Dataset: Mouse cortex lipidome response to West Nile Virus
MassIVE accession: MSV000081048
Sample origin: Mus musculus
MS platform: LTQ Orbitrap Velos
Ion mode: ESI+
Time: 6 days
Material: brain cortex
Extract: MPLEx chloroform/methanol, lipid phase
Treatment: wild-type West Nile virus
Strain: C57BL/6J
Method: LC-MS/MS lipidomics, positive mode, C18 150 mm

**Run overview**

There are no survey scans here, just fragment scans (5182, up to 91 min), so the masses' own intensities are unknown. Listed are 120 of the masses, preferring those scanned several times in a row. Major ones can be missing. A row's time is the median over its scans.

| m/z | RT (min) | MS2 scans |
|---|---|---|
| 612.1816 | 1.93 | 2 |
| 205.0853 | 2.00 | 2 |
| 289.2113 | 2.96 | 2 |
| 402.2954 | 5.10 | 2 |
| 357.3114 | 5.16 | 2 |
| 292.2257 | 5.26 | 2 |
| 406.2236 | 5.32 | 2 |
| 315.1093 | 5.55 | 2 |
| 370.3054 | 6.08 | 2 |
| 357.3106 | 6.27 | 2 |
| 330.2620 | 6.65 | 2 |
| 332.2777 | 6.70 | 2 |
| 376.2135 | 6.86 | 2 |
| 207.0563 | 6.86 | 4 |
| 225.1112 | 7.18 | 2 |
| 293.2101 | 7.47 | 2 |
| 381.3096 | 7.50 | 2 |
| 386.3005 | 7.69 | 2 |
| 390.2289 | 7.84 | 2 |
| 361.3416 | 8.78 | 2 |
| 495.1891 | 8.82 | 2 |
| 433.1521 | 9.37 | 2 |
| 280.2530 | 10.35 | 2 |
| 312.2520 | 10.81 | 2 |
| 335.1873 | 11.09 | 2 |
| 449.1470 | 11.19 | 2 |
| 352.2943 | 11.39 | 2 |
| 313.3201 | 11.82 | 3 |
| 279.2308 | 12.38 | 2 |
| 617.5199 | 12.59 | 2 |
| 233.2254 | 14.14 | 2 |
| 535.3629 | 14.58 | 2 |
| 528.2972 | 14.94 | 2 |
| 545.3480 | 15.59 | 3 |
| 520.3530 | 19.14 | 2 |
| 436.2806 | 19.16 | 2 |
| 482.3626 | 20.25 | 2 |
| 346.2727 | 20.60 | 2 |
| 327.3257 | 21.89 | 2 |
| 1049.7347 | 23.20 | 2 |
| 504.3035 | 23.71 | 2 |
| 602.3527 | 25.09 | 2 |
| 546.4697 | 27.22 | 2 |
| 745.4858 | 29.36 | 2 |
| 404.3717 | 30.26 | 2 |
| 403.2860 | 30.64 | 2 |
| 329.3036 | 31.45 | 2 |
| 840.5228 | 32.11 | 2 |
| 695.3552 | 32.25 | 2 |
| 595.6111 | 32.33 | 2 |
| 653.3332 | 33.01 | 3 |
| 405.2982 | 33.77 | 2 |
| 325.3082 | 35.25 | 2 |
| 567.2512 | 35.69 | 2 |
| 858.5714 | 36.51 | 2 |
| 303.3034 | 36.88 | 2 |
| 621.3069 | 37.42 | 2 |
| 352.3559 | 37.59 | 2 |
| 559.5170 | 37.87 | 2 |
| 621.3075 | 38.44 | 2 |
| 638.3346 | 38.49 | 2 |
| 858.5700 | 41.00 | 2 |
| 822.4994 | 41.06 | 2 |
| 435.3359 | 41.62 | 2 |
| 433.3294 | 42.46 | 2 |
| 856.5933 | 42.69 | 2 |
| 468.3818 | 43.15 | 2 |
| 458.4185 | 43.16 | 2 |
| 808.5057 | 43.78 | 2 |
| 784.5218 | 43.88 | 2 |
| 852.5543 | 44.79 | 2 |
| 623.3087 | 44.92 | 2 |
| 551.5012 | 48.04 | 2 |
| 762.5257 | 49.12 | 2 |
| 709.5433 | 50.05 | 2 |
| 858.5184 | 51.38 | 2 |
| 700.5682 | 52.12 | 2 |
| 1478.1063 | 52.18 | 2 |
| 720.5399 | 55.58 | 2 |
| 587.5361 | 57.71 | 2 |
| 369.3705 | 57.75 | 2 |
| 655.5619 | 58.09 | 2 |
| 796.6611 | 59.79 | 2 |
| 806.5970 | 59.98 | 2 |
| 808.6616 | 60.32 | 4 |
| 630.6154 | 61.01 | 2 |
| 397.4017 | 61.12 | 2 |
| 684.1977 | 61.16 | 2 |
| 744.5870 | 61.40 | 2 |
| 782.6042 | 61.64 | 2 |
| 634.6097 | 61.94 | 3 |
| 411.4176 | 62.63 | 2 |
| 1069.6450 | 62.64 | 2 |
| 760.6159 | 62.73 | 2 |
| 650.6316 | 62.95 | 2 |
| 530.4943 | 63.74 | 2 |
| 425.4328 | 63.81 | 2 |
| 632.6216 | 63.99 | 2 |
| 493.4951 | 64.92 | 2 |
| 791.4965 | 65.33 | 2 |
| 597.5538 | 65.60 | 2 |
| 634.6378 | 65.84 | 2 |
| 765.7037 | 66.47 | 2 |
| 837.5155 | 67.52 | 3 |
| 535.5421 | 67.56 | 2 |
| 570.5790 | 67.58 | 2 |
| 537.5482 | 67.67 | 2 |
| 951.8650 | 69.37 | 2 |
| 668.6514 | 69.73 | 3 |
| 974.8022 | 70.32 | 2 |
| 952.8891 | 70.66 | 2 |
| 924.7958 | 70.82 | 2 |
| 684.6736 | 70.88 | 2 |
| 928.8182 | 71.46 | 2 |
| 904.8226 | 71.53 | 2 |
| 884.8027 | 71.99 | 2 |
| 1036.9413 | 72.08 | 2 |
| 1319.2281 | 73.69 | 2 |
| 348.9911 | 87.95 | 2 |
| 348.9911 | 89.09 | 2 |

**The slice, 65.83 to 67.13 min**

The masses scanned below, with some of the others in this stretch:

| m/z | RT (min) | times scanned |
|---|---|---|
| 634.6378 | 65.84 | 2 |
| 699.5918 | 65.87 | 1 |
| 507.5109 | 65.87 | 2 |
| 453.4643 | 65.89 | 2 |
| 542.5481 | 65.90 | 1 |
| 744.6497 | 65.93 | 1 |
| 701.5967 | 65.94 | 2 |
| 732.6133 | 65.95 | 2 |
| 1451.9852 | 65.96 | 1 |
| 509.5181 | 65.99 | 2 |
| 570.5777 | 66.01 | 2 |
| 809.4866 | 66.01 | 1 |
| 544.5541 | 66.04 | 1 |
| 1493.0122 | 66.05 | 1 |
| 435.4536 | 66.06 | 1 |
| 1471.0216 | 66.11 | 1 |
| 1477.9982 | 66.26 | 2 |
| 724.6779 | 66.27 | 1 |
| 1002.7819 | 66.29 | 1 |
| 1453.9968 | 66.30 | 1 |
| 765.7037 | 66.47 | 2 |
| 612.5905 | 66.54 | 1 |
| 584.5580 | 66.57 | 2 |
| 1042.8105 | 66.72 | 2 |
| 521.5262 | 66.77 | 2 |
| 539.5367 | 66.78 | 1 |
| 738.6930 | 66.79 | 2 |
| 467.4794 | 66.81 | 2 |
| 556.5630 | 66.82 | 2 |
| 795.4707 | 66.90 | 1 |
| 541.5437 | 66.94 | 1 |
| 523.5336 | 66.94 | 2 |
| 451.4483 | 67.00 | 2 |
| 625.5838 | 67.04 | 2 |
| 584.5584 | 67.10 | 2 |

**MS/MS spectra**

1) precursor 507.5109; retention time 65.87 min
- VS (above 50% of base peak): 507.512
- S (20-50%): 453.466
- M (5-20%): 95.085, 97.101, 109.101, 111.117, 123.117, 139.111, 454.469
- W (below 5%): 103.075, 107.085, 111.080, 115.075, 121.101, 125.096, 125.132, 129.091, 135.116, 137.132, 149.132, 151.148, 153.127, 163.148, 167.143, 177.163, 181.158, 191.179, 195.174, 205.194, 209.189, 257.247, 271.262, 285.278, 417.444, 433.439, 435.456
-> Best ion formula, uncertain: C34H67O2+.
Peaks:
  95.085 = C7H11+
  97.101 = C7H13+
  103.075 = C5H11O2+
  109.101 = C8H13+
  111.080 = C7H11O+
  111.117 = C8H15+
  115.075 = C6H11O2+
  121.101 = C9H13+
  123.117 = C9H15+
  125.096 = C8H13O+
  125.132 = C9H17+
  135.116 = C10H15+
  137.132 = C10H17+
  139.111 = C9H15O+
  149.132 = C11H17+
  151.148 = C11H19+
  153.127 = C10H17O+
  163.148 = C12H19+
  167.143 = C11H19O+
  177.163 = C13H21+
  181.158 = C12H21O+
  191.179 = C14H23+
  195.174 = C13H23O+
  209.189 = C14H25O+
  433.439 = C30H57O+ (loss of C4H10O)
  435.456 = C30H59O+ (loss of C4H8O)
  453.466 = C30H61O2+ (loss of C4H6)
  507.512 = precursor

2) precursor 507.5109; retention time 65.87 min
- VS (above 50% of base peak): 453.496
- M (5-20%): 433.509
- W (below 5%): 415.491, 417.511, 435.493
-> Best ion formula, uncertain: C34H67O2+. A better scan would help confirm this. Much of the strong signal is not assigned to this ion.

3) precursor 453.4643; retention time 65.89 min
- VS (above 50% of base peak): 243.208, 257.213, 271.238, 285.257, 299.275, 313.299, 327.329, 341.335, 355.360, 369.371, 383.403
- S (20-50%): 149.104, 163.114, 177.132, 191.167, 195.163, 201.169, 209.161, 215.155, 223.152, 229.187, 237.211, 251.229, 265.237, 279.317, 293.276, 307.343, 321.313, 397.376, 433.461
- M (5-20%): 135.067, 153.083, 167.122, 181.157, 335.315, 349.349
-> Best ion formula, uncertain: C30H61O2+. Much of the strong signal is not assigned to this ion.

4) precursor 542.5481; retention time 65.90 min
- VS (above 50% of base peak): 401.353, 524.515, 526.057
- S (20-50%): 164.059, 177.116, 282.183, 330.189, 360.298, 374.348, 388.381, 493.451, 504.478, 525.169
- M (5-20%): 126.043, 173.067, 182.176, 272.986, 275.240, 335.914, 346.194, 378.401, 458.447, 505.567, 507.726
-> Best ion formula, uncertain: C34H72NO3+. A better scan would help confirm this.

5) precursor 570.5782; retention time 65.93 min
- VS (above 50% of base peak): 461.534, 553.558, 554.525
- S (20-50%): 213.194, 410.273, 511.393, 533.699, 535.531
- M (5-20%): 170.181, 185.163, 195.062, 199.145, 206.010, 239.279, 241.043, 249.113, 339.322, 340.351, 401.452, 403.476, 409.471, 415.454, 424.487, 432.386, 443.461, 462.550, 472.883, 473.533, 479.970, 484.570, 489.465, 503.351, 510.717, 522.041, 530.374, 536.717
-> Best ion formula, uncertain: C36H76NO3+. Much of the strong signal is not assigned to this ion.

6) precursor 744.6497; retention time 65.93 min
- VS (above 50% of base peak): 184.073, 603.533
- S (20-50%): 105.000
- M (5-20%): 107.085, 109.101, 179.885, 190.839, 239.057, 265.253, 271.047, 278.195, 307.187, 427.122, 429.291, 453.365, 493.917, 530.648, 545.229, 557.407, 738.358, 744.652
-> Low-mass fragments fit 109.101 C8H13+, 107.085 C8H11+. No confident formula. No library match.

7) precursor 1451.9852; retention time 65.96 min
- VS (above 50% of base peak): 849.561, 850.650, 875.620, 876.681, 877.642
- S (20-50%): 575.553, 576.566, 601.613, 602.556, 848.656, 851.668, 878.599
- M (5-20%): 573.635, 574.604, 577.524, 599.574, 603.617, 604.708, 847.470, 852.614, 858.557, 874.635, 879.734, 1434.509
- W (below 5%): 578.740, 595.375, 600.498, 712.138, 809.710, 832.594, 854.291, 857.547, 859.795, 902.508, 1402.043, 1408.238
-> Best ion formula, uncertain: C81H145O17P2+. This ion alone may not settle the call. Much of the strong signal is not assigned to this ion.

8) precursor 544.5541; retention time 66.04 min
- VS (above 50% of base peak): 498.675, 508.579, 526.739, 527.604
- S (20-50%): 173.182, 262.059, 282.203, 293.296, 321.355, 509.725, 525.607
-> Reads as inorganic or metal-containing ion.

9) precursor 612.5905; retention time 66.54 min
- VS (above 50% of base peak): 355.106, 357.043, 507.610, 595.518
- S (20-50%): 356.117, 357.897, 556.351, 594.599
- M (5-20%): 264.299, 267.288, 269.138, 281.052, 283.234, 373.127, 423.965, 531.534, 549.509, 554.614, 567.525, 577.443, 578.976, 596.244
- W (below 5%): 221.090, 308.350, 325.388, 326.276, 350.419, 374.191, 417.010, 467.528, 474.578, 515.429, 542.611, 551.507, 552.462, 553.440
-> Best ion formula, uncertain: C38H78NO4+. Much of the strong signal is not assigned to this ion.

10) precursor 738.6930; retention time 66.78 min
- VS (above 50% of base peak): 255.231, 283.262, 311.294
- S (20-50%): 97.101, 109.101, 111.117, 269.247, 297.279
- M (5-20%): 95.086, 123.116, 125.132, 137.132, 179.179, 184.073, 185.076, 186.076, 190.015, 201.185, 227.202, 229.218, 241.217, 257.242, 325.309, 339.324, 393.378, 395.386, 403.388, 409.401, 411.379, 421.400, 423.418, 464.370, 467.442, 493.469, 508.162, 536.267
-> C46H92NO5+; most likely C46H88O5 as [M+NH4]+. No structure assigned. Class: Glycerolipids.
Peaks:
  95.086 = C7H11+
  97.101 = C7H13+
  109.101 = C8H13+
  111.117 = C8H15+
  123.116 = C9H15+
  125.132 = C9H17+
  137.132 = C10H17+
  179.179 = C13H23+
  186.076 = C8H12NO4+
  201.185 = C12H25O2+
  241.217 = C15H29O2+
  255.231 = C16H31O2+
  269.247 = C17H33O2+
  283.262 = C18H35O2+
  297.279 = C19H37O2+
  311.294 = C20H39O2+
  325.309 = C21H41O2+
  339.324 = C22H43O2+
  395.386 = C26H51O2+
  423.418 = C28H55O2+

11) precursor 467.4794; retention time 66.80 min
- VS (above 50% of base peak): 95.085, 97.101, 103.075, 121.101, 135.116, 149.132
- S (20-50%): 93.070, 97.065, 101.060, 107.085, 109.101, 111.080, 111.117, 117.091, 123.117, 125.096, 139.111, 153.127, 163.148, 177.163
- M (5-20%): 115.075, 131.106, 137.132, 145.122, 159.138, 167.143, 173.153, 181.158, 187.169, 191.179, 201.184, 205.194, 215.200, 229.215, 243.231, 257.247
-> C31H63O2+; most likely C31H62O2 as [M+H]+. No structure assigned. Class: Fatty Acyls.
Chance of each structure for C31H62O2 [M+H]+:
  12% Methyl triacontanoate, CCCCCCCCCCCCCCCCCCCCCCCCCCCCCC(=O)OC
  88% something else
Peaks:
  93.070 = C7H9+
  95.085 = C7H11+
  97.065 = C6H9O+
  97.101 = C7H13+
  101.060 = C5H9O2+
  103.075 = C5H11O2+
  107.085 = C8H11+
  109.101 = C8H13+
  111.080 = C7H11O+
  111.117 = C8H15+
  115.075 = C6H11O2+
  117.091 = C6H13O2+
  121.101 = C9H13+
  123.117 = C9H15+
  125.096 = C8H13O+
  131.106 = C7H15O2+
  135.116 = C10H15+
  137.132 = C10H17+
  139.111 = C9H15O+
  145.122 = C8H17O2+
  149.132 = C11H17+
  153.127 = C10H17O+
  159.138 = C9H19O2+
  163.148 = C12H19+
  167.143 = C11H19O+
  173.153 = C10H21O2+
  177.163 = C13H21+
  181.158 = C12H21O+
  187.169 = C11H23O2+
  191.179 = C14H23+
  201.184 = C12H25O2+
  205.194 = C15H25+
  215.200 = C13H27O2+
  229.215 = C14H29O2+
  243.231 = C15H31O2+
  257.247 = C16H33O2+

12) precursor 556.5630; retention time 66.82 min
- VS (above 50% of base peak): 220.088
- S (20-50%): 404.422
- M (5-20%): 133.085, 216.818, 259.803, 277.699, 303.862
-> Best ion formula, uncertain: C35H74NO3+. A better scan would help confirm this.

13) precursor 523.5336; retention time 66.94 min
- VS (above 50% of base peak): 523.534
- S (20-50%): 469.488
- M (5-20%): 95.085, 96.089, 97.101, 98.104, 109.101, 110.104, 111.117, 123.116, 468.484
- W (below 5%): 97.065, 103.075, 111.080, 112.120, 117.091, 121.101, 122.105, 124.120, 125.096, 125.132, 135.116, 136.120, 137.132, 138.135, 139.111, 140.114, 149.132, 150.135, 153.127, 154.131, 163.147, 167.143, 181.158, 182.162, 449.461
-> Low-mass fragments fit 163.147 C12H19+, 153.127 C10H17O+, 149.132 C11H17+, 139.111 C9H15O+, 137.132 C10H17+, 135.116 C10H15+, 125.132 C9H17+, 123.116 C9H15+, 121.101 C9H13+, 111.117 C8H15+, 111.080 C7H11O+, 109.101 C8H13+, 103.075 C5H11O2+, 97.101 C7H13+, 95.085 C7H11+. No confident formula. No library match.

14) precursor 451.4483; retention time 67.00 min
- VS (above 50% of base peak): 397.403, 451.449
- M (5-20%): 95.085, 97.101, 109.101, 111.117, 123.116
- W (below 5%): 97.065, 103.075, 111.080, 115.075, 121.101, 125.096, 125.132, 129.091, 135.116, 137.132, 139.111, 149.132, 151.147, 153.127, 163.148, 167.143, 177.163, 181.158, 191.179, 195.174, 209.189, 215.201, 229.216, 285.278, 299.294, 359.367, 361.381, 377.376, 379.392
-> Tentative formulas, best first: C30H59O2+, score 0.90. Under C30H59O2+: peaks explained: 397.403 C26H53O2+, 177.163 C13H21+, 167.143 C11H19O+, 163.148 C12H19+, 153.127 C10H17O+, 149.132 C11H17+, 139.111 C9H15O+, 137.132 C10H17+, 135.116 C10H15+, 125.132 C9H17+, 125.096 C8H13O+, 123.116 C9H15+, 121.101 C9H13+, 111.117 C8H15+, 109.101 C8H13+, 103.075 C5H11O2+, 97.101 C7H13+, 95.085 C7H11+. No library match.

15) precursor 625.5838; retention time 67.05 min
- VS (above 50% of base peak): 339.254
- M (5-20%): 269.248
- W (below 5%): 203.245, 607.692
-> Best ion formula, uncertain: C38H77N2O4+. This ion alone may not settle the call.

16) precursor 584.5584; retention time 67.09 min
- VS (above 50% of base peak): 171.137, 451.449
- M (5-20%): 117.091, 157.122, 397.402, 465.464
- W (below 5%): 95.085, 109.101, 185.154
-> [M+NH4]+ of C36H70O4; a weak lead is FAHFA 36:0, CCCCCCCCCCCCCCCCCC(=O)OC(CCCCCCCCC)CCCCCCCC(=O)O or something close to it. A better scan would help confirm this.
Peaks:
  117.091 = C6H13O2+
  157.122 = C9H17O2+
  171.137 = C10H19O2+
  397.402 = C26H53O2+ (loss of C10H21NO2)
  451.449 = C30H59O2+ (loss of C6H15NO2)
  465.464 = C31H61O2+ (loss of C5H13NO2)

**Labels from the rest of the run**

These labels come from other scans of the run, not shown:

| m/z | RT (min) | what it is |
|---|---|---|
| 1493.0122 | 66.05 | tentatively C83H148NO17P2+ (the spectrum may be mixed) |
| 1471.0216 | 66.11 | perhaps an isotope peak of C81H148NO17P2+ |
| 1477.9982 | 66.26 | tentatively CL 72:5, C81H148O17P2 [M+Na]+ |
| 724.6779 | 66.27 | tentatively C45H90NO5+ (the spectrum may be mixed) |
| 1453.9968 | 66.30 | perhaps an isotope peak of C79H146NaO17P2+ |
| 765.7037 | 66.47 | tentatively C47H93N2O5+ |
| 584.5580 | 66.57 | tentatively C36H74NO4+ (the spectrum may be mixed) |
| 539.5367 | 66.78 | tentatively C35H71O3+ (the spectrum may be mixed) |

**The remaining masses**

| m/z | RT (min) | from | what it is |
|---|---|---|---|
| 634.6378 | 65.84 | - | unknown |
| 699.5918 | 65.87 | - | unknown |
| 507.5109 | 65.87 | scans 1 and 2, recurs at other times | tentatively C34H67O2+ (perhaps background, or a peak's tail) |
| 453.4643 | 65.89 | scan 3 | tentatively C30H61O2+ (the spectrum may be mixed) |
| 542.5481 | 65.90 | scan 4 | tentatively C34H72NO3+ |
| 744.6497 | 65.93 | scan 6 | unknown |
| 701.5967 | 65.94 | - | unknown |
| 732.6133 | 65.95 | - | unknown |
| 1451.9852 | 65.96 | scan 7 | tentatively C81H145O17P2+ (the spectrum may be mixed) |
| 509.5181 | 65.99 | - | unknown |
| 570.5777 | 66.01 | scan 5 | tentatively C36H76NO3+ (the spectrum may be mixed) |
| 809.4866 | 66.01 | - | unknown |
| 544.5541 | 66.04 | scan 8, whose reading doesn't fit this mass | unknown |
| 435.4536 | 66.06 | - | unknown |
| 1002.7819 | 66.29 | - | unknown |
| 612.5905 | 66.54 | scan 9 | tentatively C38H78NO4+ (the spectrum may be mixed) |
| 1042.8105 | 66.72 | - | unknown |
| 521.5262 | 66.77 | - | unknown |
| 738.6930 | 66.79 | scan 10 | probably C46H88O5 [M+NH4]+ |
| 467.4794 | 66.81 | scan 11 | probably C31H62O2 [M+H]+ |
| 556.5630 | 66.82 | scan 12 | tentatively C35H74NO3+ |
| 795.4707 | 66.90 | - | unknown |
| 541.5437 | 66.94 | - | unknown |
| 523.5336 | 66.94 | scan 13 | unknown |
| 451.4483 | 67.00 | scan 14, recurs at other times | unknown (perhaps background, or a peak's tail) |
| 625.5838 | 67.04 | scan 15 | tentatively C38H77N2O4+ |
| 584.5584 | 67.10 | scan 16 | tentatively FAHFA 36:0 or an isomer, C36H70O4 [M+NH4]+ |